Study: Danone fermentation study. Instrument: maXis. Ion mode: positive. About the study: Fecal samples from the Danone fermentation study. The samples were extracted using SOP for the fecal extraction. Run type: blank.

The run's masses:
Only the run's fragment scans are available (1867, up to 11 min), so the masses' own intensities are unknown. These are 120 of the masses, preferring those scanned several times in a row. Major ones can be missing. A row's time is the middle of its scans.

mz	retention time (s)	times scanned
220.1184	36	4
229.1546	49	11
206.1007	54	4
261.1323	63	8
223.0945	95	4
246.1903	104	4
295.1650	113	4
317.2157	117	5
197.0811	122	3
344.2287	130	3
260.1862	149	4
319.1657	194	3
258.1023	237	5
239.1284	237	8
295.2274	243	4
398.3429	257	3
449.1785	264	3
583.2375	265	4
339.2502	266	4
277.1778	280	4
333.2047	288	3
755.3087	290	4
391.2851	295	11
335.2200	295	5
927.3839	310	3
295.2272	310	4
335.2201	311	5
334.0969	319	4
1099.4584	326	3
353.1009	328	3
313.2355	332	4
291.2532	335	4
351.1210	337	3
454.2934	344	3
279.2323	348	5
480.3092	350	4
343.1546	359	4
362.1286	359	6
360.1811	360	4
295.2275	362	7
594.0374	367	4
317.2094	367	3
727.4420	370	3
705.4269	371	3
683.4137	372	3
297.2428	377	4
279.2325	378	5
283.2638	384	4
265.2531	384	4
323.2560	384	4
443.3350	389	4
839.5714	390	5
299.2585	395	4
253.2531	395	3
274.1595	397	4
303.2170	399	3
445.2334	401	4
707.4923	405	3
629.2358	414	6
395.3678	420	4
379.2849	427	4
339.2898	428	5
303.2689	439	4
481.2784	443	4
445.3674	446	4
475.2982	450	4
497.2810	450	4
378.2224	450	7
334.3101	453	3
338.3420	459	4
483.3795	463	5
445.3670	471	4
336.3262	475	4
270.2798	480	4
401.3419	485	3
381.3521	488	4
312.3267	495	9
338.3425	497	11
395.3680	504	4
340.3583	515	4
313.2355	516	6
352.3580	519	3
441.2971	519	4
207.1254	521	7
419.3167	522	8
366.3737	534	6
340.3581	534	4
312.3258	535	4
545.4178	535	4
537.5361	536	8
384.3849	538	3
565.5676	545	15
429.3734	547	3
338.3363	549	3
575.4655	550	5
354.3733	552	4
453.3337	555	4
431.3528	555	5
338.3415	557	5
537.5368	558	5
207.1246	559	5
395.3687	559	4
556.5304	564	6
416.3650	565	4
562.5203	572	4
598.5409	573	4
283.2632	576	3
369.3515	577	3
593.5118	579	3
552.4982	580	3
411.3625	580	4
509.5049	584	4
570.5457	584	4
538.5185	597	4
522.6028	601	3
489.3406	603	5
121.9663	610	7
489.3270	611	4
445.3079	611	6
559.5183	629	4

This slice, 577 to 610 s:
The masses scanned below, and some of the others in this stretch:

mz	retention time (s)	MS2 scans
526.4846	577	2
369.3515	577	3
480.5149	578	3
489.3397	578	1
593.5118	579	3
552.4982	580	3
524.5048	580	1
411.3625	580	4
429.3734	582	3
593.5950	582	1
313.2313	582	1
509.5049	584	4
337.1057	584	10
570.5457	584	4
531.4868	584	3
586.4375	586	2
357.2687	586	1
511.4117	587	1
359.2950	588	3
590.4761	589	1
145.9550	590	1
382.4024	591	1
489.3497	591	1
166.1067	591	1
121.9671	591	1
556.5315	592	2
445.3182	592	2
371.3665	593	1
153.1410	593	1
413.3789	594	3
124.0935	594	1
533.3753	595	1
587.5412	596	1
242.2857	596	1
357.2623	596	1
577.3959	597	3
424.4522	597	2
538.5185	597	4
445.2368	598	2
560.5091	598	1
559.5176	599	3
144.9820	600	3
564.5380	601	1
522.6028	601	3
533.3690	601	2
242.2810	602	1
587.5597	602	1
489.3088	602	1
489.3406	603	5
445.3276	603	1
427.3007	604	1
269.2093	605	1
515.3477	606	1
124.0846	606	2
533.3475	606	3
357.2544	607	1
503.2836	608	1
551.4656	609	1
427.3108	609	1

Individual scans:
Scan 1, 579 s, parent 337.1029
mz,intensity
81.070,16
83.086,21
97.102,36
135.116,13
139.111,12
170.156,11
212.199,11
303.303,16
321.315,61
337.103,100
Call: Low-mass fragments fit 97.102 C7H13+, 83.086 C6H11+, 81.070 C6H9+.

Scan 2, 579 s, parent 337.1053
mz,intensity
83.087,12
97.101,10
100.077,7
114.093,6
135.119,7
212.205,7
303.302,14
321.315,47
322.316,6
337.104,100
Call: Ion formula probably C18H18NaO5+. This spectrum alone may not be enough to confirm it.

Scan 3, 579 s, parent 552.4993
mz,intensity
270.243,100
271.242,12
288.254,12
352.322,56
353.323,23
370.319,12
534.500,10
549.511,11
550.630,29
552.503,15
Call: Ion formula probably C34H66NO4+.
Peak formulas, by exact mass: 552.503 C34H66NO4+ precursor | 352.322 C22H42NO2+ | 288.254 C16H34NO3+ | 271.242 C20H31+ | 270.243 C16H32NO2+

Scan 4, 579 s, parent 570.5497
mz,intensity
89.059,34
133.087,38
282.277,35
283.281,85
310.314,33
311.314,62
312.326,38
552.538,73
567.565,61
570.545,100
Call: Ion formula probably C35H72NO4+. This scan alone may not settle the call.

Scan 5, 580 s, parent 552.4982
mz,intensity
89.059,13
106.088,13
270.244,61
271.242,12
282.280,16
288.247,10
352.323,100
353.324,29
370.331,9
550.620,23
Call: Ion formula probably C34H66NO4+.
Peak formulas, by exact mass: 352.323 C22H42NO2+ | 288.247 C20H32O+• | 282.280 C18H36NO+ | 271.242 C20H31+ | 270.244 C16H32NO2+

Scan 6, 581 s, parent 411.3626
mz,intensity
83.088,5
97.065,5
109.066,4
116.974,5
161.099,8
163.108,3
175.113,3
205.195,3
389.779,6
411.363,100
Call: Low-mass fragments fit 163.108 C6H15N2O3+.

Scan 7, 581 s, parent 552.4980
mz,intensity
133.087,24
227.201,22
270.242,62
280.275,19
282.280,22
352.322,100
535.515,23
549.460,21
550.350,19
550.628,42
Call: Ion formula probably C34H66NO4+.

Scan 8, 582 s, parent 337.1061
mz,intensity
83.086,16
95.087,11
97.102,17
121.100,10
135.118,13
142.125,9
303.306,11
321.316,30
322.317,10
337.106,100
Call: Low-mass fragments fit 135.118 C10H15+, 97.102 C7H13+, 95.087 C7H11+, 83.086 C6H11+.

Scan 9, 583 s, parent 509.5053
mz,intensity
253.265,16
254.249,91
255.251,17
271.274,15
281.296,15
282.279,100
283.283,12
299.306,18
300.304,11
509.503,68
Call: Candidate ion formulas, none certain: C32H65N2O2+, score 0.64. The first would be C32H64N2O2 as [M+H]+. If C32H65N2O2+: assigned product ions: 299.306 C18H39N2O+, 282.279 C18H36NO+, 281.296 C18H37N2+, 271.274 C16H35N2O+, 254.249 C16H32NO+, 253.265 C16H33N2+.

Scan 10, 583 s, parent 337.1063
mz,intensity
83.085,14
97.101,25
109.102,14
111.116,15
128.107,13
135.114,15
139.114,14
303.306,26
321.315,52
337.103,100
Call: Low-mass fragments fit 109.102 C8H13+, 97.101 C7H13+.

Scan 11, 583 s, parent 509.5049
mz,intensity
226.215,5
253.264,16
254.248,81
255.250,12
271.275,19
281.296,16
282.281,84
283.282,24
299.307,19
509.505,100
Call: C32H65N2O2+; most likely C32H64N2O2 as [M+H]+. No structure assigned. Likely class: Fatty Acyls.
Chance of each structure for C32H64N2O2 [M+H]+: N-[2-(tetradecanoylamino)ethyl]hexadecanamide, CCCCCCCCCCCCCCCC(=O)NCCNC(=O)CCCCCCCCCCCCC: 0.50 | something else: 0.50
Peak formulas, by exact mass: 509.505 C32H65N2O2+ precursor | 299.307 C18H39N2O+ | 282.281 C18H36NO+ | 281.296 C18H37N2+ | 271.275 C16H35N2O+ | 254.248 C16H32NO+ | 253.264 C16H33N2+

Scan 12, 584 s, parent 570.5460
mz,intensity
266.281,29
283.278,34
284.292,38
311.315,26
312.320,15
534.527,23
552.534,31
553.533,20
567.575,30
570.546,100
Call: Ion formula C35H72NO4+; adduct and structure open.

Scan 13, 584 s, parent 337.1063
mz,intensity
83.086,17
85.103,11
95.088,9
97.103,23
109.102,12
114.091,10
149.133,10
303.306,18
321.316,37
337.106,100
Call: Low-mass fragments fit 149.133 C11H17+, 109.102 C8H13+, 83.086 C6H11+.

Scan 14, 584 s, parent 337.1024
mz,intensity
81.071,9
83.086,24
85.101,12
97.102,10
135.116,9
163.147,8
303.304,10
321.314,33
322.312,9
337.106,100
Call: Low-mass fragments fit 97.102 C7H13+, 85.101 C6H13+, 83.086 C6H11+, 81.071 C6H9+.

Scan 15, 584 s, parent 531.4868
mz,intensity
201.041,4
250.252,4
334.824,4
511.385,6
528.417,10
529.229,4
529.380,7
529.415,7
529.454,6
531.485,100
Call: Comes out with scan 11, and the two masses fit one molecule, C32H64N2O2, as [M+H]+ there and [M+Na]+ here. That would make the ion C32H64N2NaO2+.

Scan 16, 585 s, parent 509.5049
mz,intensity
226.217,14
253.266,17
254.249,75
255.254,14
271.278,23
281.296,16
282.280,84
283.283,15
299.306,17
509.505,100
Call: [M+H]+ of C32H64N2O2; probably N-[2-(tetradecanoylamino)ethyl]hexadecanamide, CCCCCCCCCCCCCCCC(=O)NCCNC(=O)CCCCCCCCCCCCC or a near isomer.
Peak formulas, by exact mass: 509.505 C32H65N2O2+ precursor | 299.306 C18H39N2O+ | 282.280 C18H36NO+ | 281.296 C18H37N2+ | 254.249 C16H32NO+ | 253.266 C16H33N2+ | 226.217 C14H28NO+

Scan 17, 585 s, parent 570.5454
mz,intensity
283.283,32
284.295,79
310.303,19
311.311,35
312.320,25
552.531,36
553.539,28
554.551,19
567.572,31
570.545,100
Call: C35H72NO4+; most likely C35H71NO4 as [M+H]+. No structure assigned.

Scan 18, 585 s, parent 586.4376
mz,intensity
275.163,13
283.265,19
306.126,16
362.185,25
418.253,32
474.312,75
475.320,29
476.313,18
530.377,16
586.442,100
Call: Ion formula probably C38H56N3O2+.
Peak formulas, by exact mass: 586.442 C38H56N3O2+ precursor | 530.377 C34H48N3O2+ | 475.320 C30H41N3O2+• | 474.312 C30H40N3O2+ | 418.253 C26H32N3O2+ | 306.126 C18H16N3O2+ | 283.265 C18H35O2+ | 275.163 C15H21N3O2+•

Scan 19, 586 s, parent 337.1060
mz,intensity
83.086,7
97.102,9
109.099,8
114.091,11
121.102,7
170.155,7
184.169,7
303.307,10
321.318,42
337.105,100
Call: Low-mass fragments fit 170.155 C10H20NO+, 121.102 C9H13+, 97.102 C7H13+, 83.086 C6H11+.

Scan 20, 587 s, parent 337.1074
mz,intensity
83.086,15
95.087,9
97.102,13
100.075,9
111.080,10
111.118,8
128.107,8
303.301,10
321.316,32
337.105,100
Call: Low-mass fragments fit 111.118 C8H15+, 97.102 C7H13+, 83.086 C6H11+.

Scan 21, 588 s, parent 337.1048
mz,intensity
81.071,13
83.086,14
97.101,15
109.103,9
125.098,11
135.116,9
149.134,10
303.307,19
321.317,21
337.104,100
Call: Ion formula probably C18H18NaO5+. This spectrum alone may not be enough to confirm it.

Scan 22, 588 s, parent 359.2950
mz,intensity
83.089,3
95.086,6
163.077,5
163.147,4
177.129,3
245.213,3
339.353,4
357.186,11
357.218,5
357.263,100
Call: Ion formula probably C24H39O2+. This spectrum alone may not be enough to confirm it. Some main peaks are unassigned, so the spectrum may be mixed.

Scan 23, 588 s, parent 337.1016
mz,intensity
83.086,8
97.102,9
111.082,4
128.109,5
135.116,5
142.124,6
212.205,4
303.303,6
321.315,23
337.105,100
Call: Low-mass fragments fit 142.124 C8H16NO+, 111.082 C7H11O+, 97.102 C7H13+, 83.086 C6H11+.

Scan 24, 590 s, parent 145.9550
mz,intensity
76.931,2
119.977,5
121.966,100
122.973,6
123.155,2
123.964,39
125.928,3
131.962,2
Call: Likely inorganic or metal-containing ion.

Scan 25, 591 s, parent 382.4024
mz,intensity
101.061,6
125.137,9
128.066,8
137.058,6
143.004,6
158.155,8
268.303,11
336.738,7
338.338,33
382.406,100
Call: Low-mass fragments fit 158.155 C9H20NO+.

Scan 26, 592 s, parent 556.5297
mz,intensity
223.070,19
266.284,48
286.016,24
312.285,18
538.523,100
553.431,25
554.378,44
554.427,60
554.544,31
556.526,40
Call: Ion formula probably C34H70NO4+. Some main peaks are unassigned, so the spectrum may be mixed.

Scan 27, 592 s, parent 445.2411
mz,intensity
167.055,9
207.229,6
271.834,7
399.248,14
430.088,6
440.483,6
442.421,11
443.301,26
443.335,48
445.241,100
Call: No confident match or formula.

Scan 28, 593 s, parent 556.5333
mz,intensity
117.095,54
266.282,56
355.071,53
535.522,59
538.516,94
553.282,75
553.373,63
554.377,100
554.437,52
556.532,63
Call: Ion formula probably C34H70NO4+. This scan alone may not settle the call. Some main peaks are unassigned, so the spectrum may be mixed.

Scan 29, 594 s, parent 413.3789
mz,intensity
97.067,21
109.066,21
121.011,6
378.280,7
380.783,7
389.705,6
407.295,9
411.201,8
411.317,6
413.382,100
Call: Ion formula C29H49O+; adduct and structure open.

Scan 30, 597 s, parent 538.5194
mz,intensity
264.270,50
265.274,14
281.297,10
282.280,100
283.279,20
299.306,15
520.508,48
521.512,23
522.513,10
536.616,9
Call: Fragments are those of a ceramide. Mass fits Cer 18:1;O2/16:0, C34H67NO3, as [M+H]+. Double-bond positions are not determined.
Peak formulas, by exact mass: 520.508 C34H66NO2+ | 282.280 C18H36NO+ | 264.270 C18H34N+

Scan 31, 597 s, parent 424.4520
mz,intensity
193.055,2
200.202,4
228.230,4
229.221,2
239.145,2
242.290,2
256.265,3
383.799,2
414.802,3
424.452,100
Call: Ion formula probably C28H58NO+.

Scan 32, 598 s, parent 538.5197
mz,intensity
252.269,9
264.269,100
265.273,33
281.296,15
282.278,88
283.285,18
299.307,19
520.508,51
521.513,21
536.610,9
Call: Level 3: Cer 18:1;O2/16:0 | C34H67NO3 | [M+H]+. Double-bond positions are not determined.
Peak formulas, by exact mass: 264.269 C18H34N+ | 252.269 C17H34N+

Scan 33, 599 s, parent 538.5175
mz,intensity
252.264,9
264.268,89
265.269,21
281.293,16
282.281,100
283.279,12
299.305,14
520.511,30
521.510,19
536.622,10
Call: ceramide; Cer 18:1;O2/16:0; C34H67NO3; [M+H]+.
Peak formulas, by exact mass: 520.511 C34H66NO2+ | 282.281 C18H36NO+

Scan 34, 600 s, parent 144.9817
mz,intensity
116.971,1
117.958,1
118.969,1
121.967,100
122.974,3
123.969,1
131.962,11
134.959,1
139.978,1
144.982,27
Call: Likely inorganic or metal-containing ion.

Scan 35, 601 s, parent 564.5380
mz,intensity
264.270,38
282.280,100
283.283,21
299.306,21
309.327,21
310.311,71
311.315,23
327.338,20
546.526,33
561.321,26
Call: The fragments point to ceramide: Cer 18:1;O2/18:1, C36H69NO3, [M+H]+. Double-bond positions are not determined.
Peak formulas, by exact mass: 546.526 C36H68NO2+ | 310.311 C20H40NO+ | 282.280 C18H36NO+ | 264.270 C18H34N+

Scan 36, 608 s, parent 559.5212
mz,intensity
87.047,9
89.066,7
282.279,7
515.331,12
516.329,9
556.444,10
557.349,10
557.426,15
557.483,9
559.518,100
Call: No confident match or formula.

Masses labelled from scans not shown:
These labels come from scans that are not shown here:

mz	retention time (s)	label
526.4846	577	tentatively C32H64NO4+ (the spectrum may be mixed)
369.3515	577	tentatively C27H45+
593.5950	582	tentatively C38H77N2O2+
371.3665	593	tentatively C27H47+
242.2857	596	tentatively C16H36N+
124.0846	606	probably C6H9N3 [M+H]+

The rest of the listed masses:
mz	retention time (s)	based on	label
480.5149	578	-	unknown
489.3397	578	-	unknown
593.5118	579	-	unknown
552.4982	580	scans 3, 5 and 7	tentatively C34H66NO4+
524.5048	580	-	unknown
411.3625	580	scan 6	unknown
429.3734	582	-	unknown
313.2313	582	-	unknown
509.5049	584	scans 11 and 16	likely N-[2-(tetradecanoylamino)ethyl]hexadecanamide or an isomer, C32H64N2O2 [M+H]+, usually a lab contaminant
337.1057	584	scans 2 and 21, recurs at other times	tentatively C18H18NaO5+ (perhaps background, or a peak's tail)
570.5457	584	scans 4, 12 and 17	probably C35H71NO4 [M+H]+
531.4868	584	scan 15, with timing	probably [M+Na]+ of the molecule that gives 509.5049 (C32H64N2O2), usually a lab contaminant
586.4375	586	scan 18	tentatively C38H56N3O2+
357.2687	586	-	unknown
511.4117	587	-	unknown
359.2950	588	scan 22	tentatively C24H39O2+ (the spectrum may be mixed)
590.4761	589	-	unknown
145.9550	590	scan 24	probably an inorganic or metal-containing ion
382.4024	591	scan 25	unknown
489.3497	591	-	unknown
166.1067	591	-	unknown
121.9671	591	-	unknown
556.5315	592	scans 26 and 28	tentatively C34H70NO4+ (the spectrum may be mixed)
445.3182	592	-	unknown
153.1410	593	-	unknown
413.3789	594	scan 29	probably C29H49O+
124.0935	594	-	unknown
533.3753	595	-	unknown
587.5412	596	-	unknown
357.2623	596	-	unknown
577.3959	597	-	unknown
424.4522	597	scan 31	tentatively C28H58NO+
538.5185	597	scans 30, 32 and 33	Cer 18:1;O2/16:0, C34H67NO3 [M+H]+
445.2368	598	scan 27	unknown
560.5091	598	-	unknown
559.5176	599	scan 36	unknown
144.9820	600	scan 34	probably an inorganic or metal-containing ion
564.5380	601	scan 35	Cer 18:1;O2/18:1, C36H69NO3 [M+H]+
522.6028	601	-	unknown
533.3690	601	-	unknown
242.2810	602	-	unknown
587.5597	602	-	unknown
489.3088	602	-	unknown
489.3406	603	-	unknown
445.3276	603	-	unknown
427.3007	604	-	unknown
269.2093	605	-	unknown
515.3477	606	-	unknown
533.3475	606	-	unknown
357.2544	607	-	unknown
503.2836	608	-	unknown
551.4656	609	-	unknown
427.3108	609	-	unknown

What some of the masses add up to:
- At 584 s, 2 masses probably come from one molecule, likely N-[2-(tetradecanoylamino)ethyl]hexadecanamide or an isomer (C32H64N2O2), usually a lab contaminant: 509.5049 [M+H]+ and 531.4868 [M+Na]+.